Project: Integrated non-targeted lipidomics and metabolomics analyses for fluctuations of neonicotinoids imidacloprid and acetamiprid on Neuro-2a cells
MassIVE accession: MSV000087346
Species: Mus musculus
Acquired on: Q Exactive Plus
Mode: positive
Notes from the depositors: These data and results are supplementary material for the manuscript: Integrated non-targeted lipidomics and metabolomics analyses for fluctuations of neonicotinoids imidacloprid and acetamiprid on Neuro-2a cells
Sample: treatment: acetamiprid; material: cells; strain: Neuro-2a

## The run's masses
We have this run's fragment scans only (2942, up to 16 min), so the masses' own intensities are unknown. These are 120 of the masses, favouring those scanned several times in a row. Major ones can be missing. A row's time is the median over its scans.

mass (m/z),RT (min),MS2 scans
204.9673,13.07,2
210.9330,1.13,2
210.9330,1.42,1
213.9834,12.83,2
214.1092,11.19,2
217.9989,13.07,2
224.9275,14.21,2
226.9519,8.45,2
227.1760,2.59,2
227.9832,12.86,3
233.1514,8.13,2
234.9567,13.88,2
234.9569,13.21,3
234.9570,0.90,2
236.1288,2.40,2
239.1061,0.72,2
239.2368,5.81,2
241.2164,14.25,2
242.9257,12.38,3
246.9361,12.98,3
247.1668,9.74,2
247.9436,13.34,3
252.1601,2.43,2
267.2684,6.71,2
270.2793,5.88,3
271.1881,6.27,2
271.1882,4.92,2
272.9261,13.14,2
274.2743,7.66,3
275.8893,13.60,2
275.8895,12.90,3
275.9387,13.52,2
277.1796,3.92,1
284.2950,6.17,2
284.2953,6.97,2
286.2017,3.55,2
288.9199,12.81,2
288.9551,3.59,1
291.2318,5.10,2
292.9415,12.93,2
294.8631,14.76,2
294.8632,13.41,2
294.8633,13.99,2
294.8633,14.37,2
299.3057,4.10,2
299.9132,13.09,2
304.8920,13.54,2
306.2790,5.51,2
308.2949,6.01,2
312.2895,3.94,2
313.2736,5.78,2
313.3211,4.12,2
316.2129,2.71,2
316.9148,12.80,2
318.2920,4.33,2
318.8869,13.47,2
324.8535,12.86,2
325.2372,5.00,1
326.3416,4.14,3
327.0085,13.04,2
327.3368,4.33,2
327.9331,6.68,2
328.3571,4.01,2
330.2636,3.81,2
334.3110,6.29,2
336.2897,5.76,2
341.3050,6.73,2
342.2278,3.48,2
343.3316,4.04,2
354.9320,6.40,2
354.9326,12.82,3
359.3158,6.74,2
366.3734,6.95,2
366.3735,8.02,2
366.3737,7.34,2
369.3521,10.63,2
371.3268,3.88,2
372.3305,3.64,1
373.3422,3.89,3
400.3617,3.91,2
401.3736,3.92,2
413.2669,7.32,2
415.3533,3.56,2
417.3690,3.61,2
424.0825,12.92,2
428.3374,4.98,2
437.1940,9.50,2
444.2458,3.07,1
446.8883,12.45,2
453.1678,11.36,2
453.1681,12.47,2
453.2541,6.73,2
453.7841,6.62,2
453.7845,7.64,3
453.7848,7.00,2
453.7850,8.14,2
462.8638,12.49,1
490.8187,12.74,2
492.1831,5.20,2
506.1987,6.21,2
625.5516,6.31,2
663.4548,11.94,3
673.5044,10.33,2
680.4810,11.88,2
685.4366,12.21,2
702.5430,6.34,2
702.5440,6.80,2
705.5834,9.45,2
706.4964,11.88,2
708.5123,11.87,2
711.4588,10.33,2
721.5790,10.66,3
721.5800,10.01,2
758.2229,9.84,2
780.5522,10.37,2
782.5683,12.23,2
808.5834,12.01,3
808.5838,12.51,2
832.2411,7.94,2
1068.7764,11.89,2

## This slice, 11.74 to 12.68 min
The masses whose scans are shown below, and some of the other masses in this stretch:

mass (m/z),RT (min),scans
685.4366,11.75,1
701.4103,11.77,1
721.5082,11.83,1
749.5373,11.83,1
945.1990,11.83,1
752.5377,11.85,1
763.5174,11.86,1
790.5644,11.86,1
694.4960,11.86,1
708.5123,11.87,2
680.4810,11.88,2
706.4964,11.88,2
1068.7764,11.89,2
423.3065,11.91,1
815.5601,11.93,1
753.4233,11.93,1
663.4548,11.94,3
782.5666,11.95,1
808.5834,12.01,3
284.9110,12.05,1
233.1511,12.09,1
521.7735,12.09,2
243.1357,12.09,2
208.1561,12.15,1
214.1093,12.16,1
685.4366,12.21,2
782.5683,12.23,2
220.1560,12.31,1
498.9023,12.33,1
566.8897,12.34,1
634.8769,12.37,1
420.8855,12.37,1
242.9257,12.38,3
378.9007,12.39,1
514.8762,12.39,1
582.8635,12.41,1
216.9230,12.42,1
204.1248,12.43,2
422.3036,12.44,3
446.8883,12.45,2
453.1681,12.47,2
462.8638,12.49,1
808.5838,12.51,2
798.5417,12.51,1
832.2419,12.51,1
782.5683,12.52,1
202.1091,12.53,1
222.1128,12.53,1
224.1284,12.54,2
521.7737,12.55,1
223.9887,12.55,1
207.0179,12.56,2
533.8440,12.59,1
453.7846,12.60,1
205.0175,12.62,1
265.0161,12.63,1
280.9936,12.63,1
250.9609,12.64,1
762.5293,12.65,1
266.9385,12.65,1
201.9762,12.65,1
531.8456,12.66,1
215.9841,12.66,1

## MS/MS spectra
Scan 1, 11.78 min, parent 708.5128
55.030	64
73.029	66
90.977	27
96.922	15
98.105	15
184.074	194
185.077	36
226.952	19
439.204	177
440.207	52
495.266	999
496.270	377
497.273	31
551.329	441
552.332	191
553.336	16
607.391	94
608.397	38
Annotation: Fragments with one fitting formula: 73.029 C3H5O2+, 55.030 C2H3N2+. No confident formula. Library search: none.

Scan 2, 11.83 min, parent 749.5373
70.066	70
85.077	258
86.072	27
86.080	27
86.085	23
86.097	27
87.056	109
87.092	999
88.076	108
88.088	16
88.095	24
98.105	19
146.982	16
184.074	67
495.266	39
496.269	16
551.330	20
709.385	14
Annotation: Fragments with one fitting formula: 88.076 C4H10NO+, 87.092 C4H11N2+, 87.056 C3H7N2O+, 85.077 C4H9N2+, 70.066 C4H8N+. No confident formula. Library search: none.

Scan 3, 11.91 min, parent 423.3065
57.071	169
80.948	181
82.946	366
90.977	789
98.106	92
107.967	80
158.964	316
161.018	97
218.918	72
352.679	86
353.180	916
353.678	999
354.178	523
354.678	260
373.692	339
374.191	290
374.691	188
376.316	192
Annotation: Fragments with one fitting formula: 57.071 C4H9+. No confident formula. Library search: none.

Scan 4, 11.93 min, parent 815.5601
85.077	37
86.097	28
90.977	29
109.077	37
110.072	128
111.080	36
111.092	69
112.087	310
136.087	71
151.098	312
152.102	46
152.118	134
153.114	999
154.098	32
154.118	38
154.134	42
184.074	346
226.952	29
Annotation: Fragments with one fitting formula: 153.114 C7H13N4+, 152.118 C8H14N3+, 136.087 C7H10N3+, 112.087 C5H10N3+, 111.092 C6H11N2+, 110.072 C5H8N3+. No confident formula. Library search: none.

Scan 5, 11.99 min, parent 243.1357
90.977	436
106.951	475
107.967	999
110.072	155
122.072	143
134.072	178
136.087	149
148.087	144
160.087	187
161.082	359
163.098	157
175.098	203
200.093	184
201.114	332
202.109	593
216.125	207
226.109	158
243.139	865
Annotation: Mass differences fit NH3 to 226.109, HCN to 216.125. Fragments with one fitting formula: 160.087 C9H10N3+, 148.087 C8H10N3+, 136.087 C7H10N3+, 134.072 C7H8N3+, 122.072 C6H8N3+, 110.072 C5H8N3+. Possible markers: 110.072 (histidine immonium). No confident formula. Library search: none.

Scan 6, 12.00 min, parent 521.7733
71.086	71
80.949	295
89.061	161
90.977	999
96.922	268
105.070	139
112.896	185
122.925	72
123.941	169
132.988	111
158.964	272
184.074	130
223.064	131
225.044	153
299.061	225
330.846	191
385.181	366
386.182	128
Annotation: Fragments with one fitting formula: 105.070 C8H9+, 89.061 C4H9O2+, 71.086 C5H11+. Possible markers: 89.061 (polyethylene glycol unit). No confident formula. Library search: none.

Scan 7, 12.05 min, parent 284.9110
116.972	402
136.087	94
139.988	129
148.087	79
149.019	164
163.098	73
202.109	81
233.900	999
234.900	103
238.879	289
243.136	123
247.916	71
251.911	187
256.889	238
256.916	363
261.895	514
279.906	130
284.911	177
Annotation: Mass differences fit CO to 256.916. No confident formula. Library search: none.

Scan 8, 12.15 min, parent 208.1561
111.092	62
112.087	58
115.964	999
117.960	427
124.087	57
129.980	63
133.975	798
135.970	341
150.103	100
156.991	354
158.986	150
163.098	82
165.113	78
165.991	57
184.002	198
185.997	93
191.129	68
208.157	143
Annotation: Tentative composition C10H18N5+. This spectrum alone may not be enough to confirm it. Some main peaks are unassigned, so the spectrum may be mixed.

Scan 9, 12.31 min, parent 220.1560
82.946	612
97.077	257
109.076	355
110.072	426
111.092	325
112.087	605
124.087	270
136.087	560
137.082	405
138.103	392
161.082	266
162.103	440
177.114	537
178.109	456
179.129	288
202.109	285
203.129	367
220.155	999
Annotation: Tentative composition C11H18N5+. (p = 0.52).
Peak assignments:
- 97.077 = C5H9N2+
- 109.076 = C6H9N2+
- 110.072 = C5H8N3+
- 111.092 = C6H11N2+
- 112.087 = C5H10N3+
- 124.087 = C6H10N3+
- 136.087 = C7H10N3+
- 137.082 = C6H9N4+
- 138.103 = C7H12N3+
- 161.082 = C8H9N4+
- 162.103 = C9H12N3+
- 178.109 = C8H12N5+
- 179.129 = C9H15N4+
- 203.129 = C11H15N4+
- 220.155 = C11H18N5+ precursor

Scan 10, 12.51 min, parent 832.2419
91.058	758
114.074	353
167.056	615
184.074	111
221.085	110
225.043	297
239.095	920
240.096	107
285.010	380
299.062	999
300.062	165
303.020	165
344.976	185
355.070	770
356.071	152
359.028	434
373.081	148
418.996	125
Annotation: Reads as siloxane background ion. (p = 0.95)

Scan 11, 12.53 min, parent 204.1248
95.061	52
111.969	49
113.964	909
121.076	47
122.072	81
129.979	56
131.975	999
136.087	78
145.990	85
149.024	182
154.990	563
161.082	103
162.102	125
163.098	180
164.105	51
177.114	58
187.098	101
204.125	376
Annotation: Tentative composition C10H14N5+. This spectrum alone may not be enough to confirm it. Some main peaks are unassigned, so the spectrum may be mixed.

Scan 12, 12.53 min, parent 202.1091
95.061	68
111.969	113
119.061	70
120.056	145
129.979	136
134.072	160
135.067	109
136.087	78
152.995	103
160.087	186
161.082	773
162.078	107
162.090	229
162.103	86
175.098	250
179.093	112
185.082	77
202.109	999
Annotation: Ion formula C10H12N5+; adduct and structure open. This scan alone may not settle the call. (p = 0.94).
Peak assignments:
- 95.061 = C5H7N2+
- 119.061 = C7H7N2+
- 120.056 = C6H6N3+
- 134.072 = C7H8N3+
- 135.067 = C6H7N4+
- 136.087 = C7H10N3+
- 160.087 = C9H10N3+
- 161.082 = C8H9N4+
- 162.078 = C7H8N5+
- 162.090 = C8H10N4+•
- 162.103 = C9H12N3+
- 175.098 = C9H11N4+
- 185.082 = C10H9N4+
- 202.109 = C10H12N5+ precursor

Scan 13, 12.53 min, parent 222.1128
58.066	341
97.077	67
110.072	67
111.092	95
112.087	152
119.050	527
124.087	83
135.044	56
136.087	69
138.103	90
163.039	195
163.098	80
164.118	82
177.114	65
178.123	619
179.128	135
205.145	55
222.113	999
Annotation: Likely formula C12H15NO3 ([M+H]+, ion C12H16NO3+). (p = 0.80).
Peak assignments:
- 58.066 = C3H8N+
- 119.050 = C8H7O+
- 135.044 = C8H7O2+
- 163.039 = C9H7O3+
- 178.123 = C11H16NO+
- 222.113 = C12H16NO3+ precursor

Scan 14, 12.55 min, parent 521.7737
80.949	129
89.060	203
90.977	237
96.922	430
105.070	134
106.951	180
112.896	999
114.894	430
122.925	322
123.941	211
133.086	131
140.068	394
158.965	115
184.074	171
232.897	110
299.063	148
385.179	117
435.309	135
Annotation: Reads as inorganic or metal-containing ion. (p = 0.80)

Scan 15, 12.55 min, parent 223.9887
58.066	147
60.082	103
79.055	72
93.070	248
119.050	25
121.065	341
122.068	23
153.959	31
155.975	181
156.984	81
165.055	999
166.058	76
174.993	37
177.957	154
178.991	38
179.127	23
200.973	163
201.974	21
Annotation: Reads as inorganic or metal-containing ion. This scan alone may not settle the call. (p = 0.78)

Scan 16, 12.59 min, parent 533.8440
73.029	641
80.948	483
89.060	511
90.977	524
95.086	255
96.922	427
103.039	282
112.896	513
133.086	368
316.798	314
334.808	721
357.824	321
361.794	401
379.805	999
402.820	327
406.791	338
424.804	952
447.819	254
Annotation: Reads as inorganic or metal-containing ion. (p = 0.80)

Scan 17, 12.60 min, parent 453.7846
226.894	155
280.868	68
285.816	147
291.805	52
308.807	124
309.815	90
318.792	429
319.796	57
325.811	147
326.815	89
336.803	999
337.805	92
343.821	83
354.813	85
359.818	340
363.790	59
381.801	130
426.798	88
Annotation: Reads as inorganic or metal-containing ion. (p = 0.80)

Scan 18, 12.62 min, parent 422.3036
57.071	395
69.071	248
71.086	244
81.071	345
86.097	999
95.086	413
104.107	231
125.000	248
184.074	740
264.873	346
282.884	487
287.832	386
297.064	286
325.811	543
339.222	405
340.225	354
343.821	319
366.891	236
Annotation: Fragments with one fitting formula: 104.107 C5H14NO+, 95.086 C7H11+, 86.097 C5H12N+, 81.071 C6H9+, 71.086 C5H11+, 69.071 C5H9+, 57.071 C4H9+. Possible markers: 104.107 (choline). No confident formula. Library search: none.

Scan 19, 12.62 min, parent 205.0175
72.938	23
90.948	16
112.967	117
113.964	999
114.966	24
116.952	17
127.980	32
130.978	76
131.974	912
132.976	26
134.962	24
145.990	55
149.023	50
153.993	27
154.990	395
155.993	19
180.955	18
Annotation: Likely iron adduct ion: FeC7H9N4+. (p = 0.87)

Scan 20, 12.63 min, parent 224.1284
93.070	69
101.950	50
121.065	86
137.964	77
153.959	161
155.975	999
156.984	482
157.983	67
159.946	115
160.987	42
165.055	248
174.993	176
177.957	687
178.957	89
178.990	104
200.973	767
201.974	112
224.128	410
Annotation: Tentative composition C12H18NO3+. This scan alone may not settle the call. Some main peaks are unassigned, so the spectrum may be mixed.

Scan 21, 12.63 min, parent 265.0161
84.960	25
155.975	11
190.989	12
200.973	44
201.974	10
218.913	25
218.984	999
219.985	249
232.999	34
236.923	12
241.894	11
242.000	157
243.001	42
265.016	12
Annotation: Reads as inorganic or metal-containing ion. (p = 0.80)

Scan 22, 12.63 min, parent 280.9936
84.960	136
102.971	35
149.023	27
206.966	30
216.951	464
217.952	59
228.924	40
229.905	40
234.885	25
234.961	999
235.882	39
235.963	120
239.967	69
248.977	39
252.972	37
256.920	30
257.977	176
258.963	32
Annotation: Reads as inorganic or metal-containing ion. (p = 0.80)

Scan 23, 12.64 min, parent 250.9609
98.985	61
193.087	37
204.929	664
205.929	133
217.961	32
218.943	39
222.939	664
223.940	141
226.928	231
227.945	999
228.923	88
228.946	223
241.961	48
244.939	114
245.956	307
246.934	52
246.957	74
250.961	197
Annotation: Reads as inorganic or metal-containing ion. (p = 0.80)

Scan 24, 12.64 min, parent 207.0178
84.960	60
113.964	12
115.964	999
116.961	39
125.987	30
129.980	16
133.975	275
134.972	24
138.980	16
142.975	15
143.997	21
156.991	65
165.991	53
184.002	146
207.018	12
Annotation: Reads as inorganic or metal-containing ion. (p = 0.80)

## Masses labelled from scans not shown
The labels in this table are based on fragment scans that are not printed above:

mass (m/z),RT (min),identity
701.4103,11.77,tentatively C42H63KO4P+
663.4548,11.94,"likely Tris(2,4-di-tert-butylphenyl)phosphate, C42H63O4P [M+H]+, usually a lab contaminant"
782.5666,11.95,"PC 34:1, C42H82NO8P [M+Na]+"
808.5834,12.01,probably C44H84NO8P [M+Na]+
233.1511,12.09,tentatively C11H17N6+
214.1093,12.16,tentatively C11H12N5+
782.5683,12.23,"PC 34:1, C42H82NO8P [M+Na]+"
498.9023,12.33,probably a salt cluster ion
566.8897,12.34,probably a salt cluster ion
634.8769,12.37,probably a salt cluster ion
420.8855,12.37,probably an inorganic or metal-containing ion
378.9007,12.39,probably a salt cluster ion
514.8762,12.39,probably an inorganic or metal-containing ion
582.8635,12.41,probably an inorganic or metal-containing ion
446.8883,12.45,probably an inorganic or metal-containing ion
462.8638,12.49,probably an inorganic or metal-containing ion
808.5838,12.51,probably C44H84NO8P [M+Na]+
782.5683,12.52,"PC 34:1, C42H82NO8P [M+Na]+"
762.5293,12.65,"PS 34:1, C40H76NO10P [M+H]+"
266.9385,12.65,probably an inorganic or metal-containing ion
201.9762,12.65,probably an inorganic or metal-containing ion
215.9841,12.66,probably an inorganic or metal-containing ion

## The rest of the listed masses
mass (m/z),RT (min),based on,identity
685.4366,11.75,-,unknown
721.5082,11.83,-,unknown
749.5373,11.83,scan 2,unknown
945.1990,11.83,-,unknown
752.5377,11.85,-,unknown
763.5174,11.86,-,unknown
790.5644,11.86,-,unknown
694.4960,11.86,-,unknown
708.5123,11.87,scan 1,unknown
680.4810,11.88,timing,"probably [M+NH4]+ of the molecule that gives 663.4548 (likely Tris(2,4-di-tert-butylphenyl)phosphate), usually a lab contaminant"
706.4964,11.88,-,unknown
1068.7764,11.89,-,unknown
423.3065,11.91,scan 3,unknown
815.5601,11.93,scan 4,unknown
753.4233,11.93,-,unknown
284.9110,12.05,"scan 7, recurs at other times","unknown (perhaps background, or a peak's tail)"
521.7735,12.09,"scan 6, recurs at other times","unknown (perhaps background, or a peak's tail)"
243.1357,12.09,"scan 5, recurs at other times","unknown (perhaps background, or a peak's tail)"
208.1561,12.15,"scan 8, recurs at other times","tentatively C10H18N5+ (the spectrum may be mixed) (perhaps background, or a peak's tail)"
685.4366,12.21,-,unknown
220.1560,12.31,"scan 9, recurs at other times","tentatively C11H18N5+ (perhaps background, or a peak's tail)"
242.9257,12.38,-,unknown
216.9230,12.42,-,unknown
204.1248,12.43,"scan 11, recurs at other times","tentatively C10H14N5+ (the spectrum may be mixed) (perhaps background, or a peak's tail)"
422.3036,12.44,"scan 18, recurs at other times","unknown (perhaps background, or a peak's tail)"
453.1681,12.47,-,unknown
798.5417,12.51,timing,probably [M+K]+ of the molecule that gives 782.5683 (PC 34:1)
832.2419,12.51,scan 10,probably a siloxane background ion
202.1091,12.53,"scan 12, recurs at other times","probably C10H12N5+ (perhaps background, or a peak's tail)"
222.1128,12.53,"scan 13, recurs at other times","probably C12H15NO3 [M+H]+ (perhaps background, or a peak's tail)"
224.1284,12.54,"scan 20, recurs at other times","tentatively C12H18NO3+ (the spectrum may be mixed) (perhaps background, or a peak's tail)"
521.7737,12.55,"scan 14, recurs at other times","probably an inorganic or metal-containing ion (perhaps background, or a peak's tail)"
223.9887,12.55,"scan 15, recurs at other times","probably an inorganic or metal-containing ion (perhaps background, or a peak's tail)"
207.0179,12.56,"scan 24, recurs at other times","probably an inorganic or metal-containing ion (perhaps background, or a peak's tail)"
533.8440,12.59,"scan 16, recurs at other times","probably an inorganic or metal-containing ion (perhaps background, or a peak's tail)"
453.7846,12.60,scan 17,probably an inorganic or metal-containing ion
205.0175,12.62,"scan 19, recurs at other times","probably an iron adduct ion (perhaps background, or a peak's tail)"
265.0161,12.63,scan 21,probably an inorganic or metal-containing ion
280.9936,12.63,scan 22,probably an inorganic or metal-containing ion
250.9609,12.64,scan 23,probably an inorganic or metal-containing ion
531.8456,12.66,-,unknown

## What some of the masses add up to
- At 11.94 min, 2 masses probably come from one molecule, likely Tris(2,4-di-tert-butylphenyl)phosphate (C42H63O4P), usually a lab contaminant: 663.4548 [M+H]+ and 680.4810 [M+NH4]+.
- At 12.52 min, 2 masses probably come from one molecule, PC 34:1 (C42H82NO8P): 782.5683 [M+Na]+ and 798.5417 [M+K]+.